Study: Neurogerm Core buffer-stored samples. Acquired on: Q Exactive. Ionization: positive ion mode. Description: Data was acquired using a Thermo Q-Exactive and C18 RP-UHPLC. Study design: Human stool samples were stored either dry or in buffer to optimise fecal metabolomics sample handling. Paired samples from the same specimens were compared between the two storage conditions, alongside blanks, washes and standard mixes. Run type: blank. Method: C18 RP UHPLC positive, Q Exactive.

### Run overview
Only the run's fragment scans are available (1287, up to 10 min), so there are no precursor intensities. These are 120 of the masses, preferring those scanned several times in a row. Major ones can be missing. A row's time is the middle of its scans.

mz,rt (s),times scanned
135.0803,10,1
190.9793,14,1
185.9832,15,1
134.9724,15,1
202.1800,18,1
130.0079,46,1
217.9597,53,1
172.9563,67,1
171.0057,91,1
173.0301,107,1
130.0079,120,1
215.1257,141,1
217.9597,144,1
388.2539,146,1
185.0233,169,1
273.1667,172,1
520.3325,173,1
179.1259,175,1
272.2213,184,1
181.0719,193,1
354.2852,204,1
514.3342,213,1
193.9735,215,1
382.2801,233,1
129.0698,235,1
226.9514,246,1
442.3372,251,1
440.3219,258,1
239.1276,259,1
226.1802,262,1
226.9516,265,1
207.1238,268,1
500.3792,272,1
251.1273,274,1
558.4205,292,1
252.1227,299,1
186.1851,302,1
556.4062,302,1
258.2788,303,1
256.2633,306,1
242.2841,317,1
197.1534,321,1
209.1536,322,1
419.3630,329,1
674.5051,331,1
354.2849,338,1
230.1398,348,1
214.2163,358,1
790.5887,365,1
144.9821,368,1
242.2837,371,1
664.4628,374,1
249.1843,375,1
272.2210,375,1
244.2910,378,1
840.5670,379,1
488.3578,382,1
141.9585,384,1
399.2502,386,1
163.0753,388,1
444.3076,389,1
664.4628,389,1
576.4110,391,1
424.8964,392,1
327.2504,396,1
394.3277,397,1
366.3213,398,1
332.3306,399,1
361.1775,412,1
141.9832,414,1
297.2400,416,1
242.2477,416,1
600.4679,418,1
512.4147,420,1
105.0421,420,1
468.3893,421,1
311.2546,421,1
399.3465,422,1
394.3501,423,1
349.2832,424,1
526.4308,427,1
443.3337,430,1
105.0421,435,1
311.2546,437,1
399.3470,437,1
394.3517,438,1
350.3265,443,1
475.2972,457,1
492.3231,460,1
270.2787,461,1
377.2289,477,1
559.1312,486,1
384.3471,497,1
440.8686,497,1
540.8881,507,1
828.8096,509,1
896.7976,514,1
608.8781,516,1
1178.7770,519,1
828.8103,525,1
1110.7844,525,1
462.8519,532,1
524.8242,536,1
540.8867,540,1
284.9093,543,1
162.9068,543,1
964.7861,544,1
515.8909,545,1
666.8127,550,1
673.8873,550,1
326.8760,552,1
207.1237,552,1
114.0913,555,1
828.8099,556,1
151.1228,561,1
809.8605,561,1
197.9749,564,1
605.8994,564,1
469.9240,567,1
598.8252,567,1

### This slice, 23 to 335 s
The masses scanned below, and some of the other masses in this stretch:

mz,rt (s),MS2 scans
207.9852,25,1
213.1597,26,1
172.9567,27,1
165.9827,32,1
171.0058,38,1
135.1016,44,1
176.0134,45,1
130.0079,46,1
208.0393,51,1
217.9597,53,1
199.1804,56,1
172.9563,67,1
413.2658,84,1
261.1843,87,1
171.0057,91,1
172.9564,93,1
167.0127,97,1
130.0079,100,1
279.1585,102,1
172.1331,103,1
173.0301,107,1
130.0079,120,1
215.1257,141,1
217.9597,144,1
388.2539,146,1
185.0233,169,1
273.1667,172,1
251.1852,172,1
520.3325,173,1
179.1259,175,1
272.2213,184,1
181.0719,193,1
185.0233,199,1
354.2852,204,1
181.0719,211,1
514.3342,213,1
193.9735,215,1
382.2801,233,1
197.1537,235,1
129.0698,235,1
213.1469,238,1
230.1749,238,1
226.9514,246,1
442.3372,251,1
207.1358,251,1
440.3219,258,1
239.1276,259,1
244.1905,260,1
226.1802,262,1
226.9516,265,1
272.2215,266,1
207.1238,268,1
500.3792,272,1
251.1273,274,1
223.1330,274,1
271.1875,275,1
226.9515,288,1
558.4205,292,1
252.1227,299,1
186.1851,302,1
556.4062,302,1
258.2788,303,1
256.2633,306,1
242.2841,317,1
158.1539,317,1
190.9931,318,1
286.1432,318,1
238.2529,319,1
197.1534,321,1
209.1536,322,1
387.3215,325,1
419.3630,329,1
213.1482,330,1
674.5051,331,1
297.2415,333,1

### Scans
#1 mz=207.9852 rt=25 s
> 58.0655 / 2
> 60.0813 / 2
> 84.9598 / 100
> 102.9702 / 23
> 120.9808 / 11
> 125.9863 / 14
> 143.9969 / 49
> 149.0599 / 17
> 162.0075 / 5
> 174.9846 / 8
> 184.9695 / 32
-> Reads as inorganic or metal-containing ion. Estimated probability 0.80.

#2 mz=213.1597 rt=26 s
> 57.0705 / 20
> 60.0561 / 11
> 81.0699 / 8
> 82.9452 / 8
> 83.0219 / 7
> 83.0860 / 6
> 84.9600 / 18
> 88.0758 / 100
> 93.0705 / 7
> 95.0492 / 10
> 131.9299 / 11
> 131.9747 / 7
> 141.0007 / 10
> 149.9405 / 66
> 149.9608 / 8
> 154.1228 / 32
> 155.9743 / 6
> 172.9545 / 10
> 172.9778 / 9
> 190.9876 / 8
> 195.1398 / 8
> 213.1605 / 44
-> Ion C11H21N2O2+, likely [M+H]+ of C11H20N2O2; structure open. Estimated probability 0.86.
Chance of each structure for C11H20N2O2 [M+H]+:
0.39 N-cyclohexylmorpholine-4-carboxamide, O=C(NC1CCCCC1)N1CCOCC1
0.61 not listed
Fragment ions:
213.1605: C11H21N2O2+ (precursor)
154.1228: C9H16NO+ (C2H5NO lost)
95.0492: C6H7O+
93.0705: C7H9+
88.0758: C4H10NO+
83.0860: C6H11+
81.0699: C6H9+
57.0705: C4H9+

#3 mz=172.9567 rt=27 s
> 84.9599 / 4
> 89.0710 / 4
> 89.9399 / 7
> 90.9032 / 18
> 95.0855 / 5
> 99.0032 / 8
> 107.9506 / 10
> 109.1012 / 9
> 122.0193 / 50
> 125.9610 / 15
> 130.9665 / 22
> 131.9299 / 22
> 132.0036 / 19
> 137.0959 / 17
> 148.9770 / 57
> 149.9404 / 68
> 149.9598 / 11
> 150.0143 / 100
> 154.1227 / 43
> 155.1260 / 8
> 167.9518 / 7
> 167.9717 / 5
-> Reads as inorganic or metal-containing ion. Estimated probability 0.80.

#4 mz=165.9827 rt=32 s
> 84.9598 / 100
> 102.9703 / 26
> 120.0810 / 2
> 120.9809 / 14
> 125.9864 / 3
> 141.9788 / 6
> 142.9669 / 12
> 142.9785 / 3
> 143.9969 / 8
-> Reads as inorganic or metal-containing ion. Estimated probability 0.80.

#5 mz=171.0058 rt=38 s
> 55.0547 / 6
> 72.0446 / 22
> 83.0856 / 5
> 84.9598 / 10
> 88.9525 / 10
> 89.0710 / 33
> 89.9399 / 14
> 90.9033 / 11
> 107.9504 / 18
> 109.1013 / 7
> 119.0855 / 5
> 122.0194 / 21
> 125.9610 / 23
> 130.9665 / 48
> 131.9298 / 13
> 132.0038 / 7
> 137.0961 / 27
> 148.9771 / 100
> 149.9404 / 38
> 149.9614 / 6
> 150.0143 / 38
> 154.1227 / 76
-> Reads as inorganic or metal-containing ion. This scan alone may not settle the call. Estimated probability 0.78.

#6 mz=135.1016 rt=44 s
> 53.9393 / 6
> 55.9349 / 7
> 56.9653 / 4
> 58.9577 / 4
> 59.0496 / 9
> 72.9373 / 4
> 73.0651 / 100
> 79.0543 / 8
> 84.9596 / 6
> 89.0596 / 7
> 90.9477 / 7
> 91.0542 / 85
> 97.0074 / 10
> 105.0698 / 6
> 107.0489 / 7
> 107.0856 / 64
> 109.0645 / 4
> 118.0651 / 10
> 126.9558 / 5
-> Ion C6H15O3+, likely [M+H]+ of C6H14O3; structure open.

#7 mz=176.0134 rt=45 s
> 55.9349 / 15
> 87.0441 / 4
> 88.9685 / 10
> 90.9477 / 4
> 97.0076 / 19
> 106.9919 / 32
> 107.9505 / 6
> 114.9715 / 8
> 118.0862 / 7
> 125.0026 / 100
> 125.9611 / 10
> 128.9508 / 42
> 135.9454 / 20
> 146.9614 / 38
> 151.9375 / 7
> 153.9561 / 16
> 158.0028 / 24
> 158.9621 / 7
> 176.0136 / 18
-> Mass differences fit H2O to 158.0028.

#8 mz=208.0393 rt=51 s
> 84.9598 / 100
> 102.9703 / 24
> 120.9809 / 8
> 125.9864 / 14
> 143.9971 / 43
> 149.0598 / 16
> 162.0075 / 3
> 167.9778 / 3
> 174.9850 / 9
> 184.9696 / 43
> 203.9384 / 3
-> Likely calcium adduct ion: CaC7H10N3O2+. Estimated probability 0.66.

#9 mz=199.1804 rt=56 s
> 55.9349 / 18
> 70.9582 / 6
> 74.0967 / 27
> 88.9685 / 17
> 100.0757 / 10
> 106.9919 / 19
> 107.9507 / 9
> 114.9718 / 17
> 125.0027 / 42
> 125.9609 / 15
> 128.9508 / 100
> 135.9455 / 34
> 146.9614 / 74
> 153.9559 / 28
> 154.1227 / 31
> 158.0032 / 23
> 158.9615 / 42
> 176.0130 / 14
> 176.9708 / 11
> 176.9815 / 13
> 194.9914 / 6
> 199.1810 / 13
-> Best ion formula, uncertain: C11H23N2O+. This scan alone may not settle the call. Some main peaks are unassigned, so the spectrum may be mixed.

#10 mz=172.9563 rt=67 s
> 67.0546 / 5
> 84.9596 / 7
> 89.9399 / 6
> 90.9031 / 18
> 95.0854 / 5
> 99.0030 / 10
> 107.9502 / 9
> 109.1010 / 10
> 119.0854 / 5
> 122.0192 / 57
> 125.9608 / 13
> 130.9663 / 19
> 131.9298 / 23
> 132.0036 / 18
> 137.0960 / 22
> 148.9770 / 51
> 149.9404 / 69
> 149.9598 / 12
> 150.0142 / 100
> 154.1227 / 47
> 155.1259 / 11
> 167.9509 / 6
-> Reads as inorganic or metal-containing ion. Estimated probability 0.80.

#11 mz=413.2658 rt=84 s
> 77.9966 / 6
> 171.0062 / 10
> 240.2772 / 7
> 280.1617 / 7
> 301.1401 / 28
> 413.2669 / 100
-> [M+Na]+ of C24H38O4; a weak lead is Diisooctyl phthalate, CC(C)CCCCCOC(=O)c1ccccc1C(=O)OCCCCCC(C)C or something close to it. Estimated probability 0.62.
Fragment ions:
413.2669: C24H38NaO4+ (precursor)
301.1401: C16H22NaO4+

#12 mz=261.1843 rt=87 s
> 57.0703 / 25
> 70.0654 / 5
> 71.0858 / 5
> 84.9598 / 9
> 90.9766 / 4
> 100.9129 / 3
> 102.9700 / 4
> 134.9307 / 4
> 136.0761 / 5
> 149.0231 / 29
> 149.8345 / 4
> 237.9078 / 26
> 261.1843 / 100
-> No annotation.

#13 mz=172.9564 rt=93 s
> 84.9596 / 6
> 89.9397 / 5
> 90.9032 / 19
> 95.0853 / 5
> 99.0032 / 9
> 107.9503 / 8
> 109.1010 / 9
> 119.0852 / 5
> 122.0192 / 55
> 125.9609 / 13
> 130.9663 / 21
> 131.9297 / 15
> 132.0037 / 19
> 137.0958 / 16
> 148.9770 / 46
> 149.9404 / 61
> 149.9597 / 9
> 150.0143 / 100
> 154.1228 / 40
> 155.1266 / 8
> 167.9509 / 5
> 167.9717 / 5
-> Reads as inorganic or metal-containing ion. Estimated probability 0.80.

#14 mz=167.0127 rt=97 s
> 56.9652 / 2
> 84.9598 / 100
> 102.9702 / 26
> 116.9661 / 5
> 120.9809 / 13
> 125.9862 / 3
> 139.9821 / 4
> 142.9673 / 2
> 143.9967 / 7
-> Reads as inorganic or metal-containing ion. Estimated probability 0.80.

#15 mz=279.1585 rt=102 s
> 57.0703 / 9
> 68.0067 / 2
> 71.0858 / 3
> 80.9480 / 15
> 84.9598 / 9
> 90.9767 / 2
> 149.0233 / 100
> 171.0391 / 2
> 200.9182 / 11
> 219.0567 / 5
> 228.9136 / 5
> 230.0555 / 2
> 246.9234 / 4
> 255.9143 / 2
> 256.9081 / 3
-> Ion C16H23O4+, likely [M+H]+ of C16H22O4; structure open. This scan alone may not settle the call. Estimated probability 0.81.
Chance of each structure for C16H22O4 [M+H]+:
0.26 Octyl hydrogen phthalate, CCCCCCCCOC(=O)c1ccccc1C(=O)O
0.11 Diisobutyl phthalate, CC(C)COC(=O)c1ccccc1C(=O)OCC(C)C
0.07 Dibutyl phthalate, CCCCOC(=O)c1ccccc1C(=O)OCCCC
0.56 not listed
Fragment ions:
149.0233: C8H5O3+
57.0703: C4H9+

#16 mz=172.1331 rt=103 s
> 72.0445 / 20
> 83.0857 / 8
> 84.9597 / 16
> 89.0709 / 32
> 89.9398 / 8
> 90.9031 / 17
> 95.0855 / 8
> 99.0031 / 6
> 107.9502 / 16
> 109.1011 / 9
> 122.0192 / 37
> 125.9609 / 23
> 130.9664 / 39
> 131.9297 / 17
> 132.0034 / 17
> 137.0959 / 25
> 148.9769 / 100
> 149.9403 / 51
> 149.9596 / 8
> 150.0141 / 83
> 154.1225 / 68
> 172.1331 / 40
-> Ion formula C9H18NO2+; adduct and structure open. Some main peaks are unassigned, so the spectrum may be mixed.

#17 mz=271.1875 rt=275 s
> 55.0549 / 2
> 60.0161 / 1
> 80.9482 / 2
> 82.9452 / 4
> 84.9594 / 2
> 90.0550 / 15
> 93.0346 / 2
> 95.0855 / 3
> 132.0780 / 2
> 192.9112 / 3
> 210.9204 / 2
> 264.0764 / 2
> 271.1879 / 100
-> Best ion formula, uncertain: C13H28NaO4+. This ion alone may not settle the call.

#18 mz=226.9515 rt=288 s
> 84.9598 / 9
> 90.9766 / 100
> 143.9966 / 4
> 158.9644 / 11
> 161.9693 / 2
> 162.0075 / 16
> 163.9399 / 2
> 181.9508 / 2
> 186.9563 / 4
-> Reads as salt cluster ion. Estimated probability 0.80.

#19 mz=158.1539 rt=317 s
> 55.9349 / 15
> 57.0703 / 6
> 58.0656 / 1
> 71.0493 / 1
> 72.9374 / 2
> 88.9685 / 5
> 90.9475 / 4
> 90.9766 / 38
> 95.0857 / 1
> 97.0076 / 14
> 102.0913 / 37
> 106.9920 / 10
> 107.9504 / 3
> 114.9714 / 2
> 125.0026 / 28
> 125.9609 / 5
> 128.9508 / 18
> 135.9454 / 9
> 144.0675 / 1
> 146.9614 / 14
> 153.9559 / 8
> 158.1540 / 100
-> Ion C9H20NO+, likely [M+H]+ of C9H19NO; structure open.

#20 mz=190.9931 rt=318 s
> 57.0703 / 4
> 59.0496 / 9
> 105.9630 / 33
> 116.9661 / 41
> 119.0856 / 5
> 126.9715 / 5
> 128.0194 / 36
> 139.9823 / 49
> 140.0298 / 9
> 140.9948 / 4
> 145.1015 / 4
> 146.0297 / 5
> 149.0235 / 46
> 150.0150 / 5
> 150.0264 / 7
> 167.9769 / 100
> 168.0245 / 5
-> Reads as inorganic or metal-containing ion. Estimated probability 0.80.

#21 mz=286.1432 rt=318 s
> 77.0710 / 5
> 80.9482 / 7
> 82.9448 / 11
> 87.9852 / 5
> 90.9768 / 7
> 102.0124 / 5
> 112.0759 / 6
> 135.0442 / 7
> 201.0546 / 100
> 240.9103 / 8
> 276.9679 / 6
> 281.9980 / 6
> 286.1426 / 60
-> Ion formula C17H20NO3+; adduct and structure open. This scan alone may not settle the call. Estimated probability 0.98.
Fragment ions:
286.1426: C17H20NO3+ (precursor)
201.0546: C12H9O3+ (C5H11N lost)
135.0442: C8H7O2+
112.0759: C6H10NO+

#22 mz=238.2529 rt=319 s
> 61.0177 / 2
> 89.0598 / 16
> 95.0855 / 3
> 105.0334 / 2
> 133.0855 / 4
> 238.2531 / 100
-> Best ion formula, uncertain: C16H32N+. This scan alone may not settle the call.

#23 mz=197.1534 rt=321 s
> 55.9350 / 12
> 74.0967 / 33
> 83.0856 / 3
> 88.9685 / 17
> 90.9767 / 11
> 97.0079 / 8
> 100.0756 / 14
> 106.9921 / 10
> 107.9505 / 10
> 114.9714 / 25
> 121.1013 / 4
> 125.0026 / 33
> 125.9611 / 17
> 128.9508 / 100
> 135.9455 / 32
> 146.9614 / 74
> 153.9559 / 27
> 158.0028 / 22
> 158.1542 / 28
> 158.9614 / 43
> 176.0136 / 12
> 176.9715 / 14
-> Best ion formula, uncertain: C12H21O2+. The call may need more than this one scan. Some main peaks are unassigned, so the spectrum may be mixed.

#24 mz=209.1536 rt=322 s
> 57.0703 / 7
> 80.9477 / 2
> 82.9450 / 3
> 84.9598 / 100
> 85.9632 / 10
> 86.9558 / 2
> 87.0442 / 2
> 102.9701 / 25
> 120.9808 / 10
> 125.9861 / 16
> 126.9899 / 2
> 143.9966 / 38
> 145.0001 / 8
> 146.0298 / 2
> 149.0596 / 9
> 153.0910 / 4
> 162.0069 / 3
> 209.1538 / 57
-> Best ion formula, uncertain: C13H21O2+. The call may need more than this one scan. Some main peaks are unassigned, so the spectrum may be mixed.

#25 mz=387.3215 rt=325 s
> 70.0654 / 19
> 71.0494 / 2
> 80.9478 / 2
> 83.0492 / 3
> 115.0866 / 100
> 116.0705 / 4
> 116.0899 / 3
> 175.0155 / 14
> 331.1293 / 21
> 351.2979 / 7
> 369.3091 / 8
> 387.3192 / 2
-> [M+H]+ of C21H42N2O4; a weak lead is 3-hydroxyhexadecanoyl ornithine, CCCCCCCCCCCCCC(O)CC(=O)NC(CCCN)C(=O)O or something close to it. Estimated probability 0.55. Likely class: Carboxylic acids and derivatives.
Fragment ions:
387.3192: C21H43N2O4+ (precursor)
369.3091: C21H41N2O3+ (H2O lost)
116.0705: C5H10NO2+
115.0866: C5H11N2O+
70.0654: C4H8N+

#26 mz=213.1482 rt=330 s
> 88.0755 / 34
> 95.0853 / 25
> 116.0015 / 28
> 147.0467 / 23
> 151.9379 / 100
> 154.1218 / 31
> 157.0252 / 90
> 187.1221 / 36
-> Best ion formula, uncertain: C12H21O3+. This ion alone may not settle the call. Some main peaks are unassigned, so the spectrum may be mixed.

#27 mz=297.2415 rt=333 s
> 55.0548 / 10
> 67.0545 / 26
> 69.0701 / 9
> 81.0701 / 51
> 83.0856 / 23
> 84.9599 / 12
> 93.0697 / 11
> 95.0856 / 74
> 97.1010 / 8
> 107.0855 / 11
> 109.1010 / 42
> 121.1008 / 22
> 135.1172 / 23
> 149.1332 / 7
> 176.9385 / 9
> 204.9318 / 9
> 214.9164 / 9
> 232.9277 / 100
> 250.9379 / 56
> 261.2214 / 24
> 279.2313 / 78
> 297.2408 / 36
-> Ion formula C18H33O3+; adduct and structure open. Estimated probability 1.00.
Fragment ions:
297.2408: C18H33O3+ (precursor)
279.2313: C18H31O2+ (H2O lost)
261.2214: C18H29O+ (2 H2O lost)
149.1332: C11H17+
135.1172: C10H15+
121.1008: C9H13+
109.1010: C8H13+
107.0855: C8H11+
97.1010: C7H13+
95.0856: C7H11+
93.0697: C7H9+
83.0856: C6H11+
81.0701: C6H9+
69.0701: C5H9+
67.0545: C5H7+
55.0548: C4H7+

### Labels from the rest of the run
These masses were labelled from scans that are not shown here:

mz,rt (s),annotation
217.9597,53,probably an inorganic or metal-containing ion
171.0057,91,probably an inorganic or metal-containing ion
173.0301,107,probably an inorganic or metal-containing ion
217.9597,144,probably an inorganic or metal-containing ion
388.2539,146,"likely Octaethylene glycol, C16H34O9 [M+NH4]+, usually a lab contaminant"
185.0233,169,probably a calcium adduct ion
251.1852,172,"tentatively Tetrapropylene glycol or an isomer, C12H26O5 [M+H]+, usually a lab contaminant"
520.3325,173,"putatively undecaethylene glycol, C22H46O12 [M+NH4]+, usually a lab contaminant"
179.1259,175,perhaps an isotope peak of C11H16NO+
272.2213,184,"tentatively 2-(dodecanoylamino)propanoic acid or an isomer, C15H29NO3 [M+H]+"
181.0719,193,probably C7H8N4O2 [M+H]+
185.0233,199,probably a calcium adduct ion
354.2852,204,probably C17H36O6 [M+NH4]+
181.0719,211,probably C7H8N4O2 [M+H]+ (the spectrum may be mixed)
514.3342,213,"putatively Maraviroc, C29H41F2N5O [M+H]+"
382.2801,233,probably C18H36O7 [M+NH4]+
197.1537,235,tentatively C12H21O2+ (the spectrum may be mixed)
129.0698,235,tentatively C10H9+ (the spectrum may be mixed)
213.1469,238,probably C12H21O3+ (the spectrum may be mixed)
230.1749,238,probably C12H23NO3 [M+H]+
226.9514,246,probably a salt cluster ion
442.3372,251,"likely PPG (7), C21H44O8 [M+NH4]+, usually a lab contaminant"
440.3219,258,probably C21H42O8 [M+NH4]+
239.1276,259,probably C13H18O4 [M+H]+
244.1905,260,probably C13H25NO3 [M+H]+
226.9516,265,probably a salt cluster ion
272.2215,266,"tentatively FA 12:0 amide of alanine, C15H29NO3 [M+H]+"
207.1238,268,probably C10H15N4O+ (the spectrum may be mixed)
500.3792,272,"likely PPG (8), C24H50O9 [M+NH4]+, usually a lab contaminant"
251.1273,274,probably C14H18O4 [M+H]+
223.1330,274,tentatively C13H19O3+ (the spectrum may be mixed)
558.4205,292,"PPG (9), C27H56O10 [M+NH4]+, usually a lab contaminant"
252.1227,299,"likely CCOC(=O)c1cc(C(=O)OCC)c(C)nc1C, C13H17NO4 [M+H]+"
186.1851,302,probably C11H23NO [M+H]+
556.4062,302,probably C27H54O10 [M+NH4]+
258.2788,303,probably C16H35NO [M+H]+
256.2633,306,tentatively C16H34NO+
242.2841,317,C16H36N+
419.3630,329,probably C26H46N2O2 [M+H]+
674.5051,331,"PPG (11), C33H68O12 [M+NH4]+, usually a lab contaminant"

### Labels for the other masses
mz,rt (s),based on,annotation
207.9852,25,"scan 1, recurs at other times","probably an inorganic or metal-containing ion (perhaps background, or a peak's tail)"
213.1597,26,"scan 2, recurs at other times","probably C11H20N2O2 [M+H]+ (perhaps background, or a peak's tail)"
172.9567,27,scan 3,probably an inorganic or metal-containing ion
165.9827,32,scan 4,probably an inorganic or metal-containing ion
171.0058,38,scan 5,probably an inorganic or metal-containing ion
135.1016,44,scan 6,probably C6H14O3 [M+H]+
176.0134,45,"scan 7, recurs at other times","unassigned (perhaps background, or a peak's tail)"
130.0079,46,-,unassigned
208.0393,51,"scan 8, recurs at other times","probably a calcium adduct ion (perhaps background, or a peak's tail)"
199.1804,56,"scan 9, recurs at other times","tentatively C11H23N2O+ (the spectrum may be mixed) (perhaps background, or a peak's tail)"
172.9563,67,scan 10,probably an inorganic or metal-containing ion
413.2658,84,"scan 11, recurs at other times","tentatively Diisooctyl phthalate or an isomer, C24H38O4 [M+Na]+, usually a lab contaminant (perhaps background, or a peak's tail)"
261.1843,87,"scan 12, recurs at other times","unassigned (perhaps background, or a peak's tail)"
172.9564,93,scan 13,probably an inorganic or metal-containing ion
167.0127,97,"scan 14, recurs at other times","probably an inorganic or metal-containing ion (perhaps background, or a peak's tail)"
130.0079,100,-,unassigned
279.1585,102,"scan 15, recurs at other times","probably C16H22O4 [M+H]+ (perhaps background, or a peak's tail)"
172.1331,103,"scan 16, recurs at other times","probably C9H18NO2+ (the spectrum may be mixed) (perhaps background, or a peak's tail)"
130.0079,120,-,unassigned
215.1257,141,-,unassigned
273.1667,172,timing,"probably [M+Na]+ of the molecule that gives 251.1852 (tentatively Tetrapropylene glycol or an isomer), usually a lab contaminant"
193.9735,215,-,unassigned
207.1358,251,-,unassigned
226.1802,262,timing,probably [M+H-H2O]+ of the molecule that gives 244.1905 (C13H25NO3)
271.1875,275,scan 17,tentatively C13H28NaO4+
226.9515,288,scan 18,probably a salt cluster ion
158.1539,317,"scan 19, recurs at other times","probably C9H19NO [M+H]+ (perhaps background, or a peak's tail)"
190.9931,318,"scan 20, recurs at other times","probably an inorganic or metal-containing ion (perhaps background, or a peak's tail)"
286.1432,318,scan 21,probably C17H20NO3+
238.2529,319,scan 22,tentatively C16H32N+
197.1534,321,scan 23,tentatively C12H21O2+ (the spectrum may be mixed)
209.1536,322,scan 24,tentatively C13H21O2+ (the spectrum may be mixed)
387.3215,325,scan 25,"tentatively 3-hydroxyhexadecanoyl ornithine or an isomer, C21H42N2O4 [M+H]+"
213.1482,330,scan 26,tentatively C12H21O3+ (the spectrum may be mixed)
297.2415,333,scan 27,C18H33O3+

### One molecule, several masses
- At 172 s, 2 masses probably come from one molecule, tentatively Tetrapropylene glycol or an isomer (C12H26O5), usually a lab contaminant: 251.1852 [M+H]+ and 273.1667 [M+Na]+.
- At 260 s, 2 masses probably come from one molecule, C13H25NO3: 244.1905 [M+H]+ and 226.1802 [M+H-H2O]+.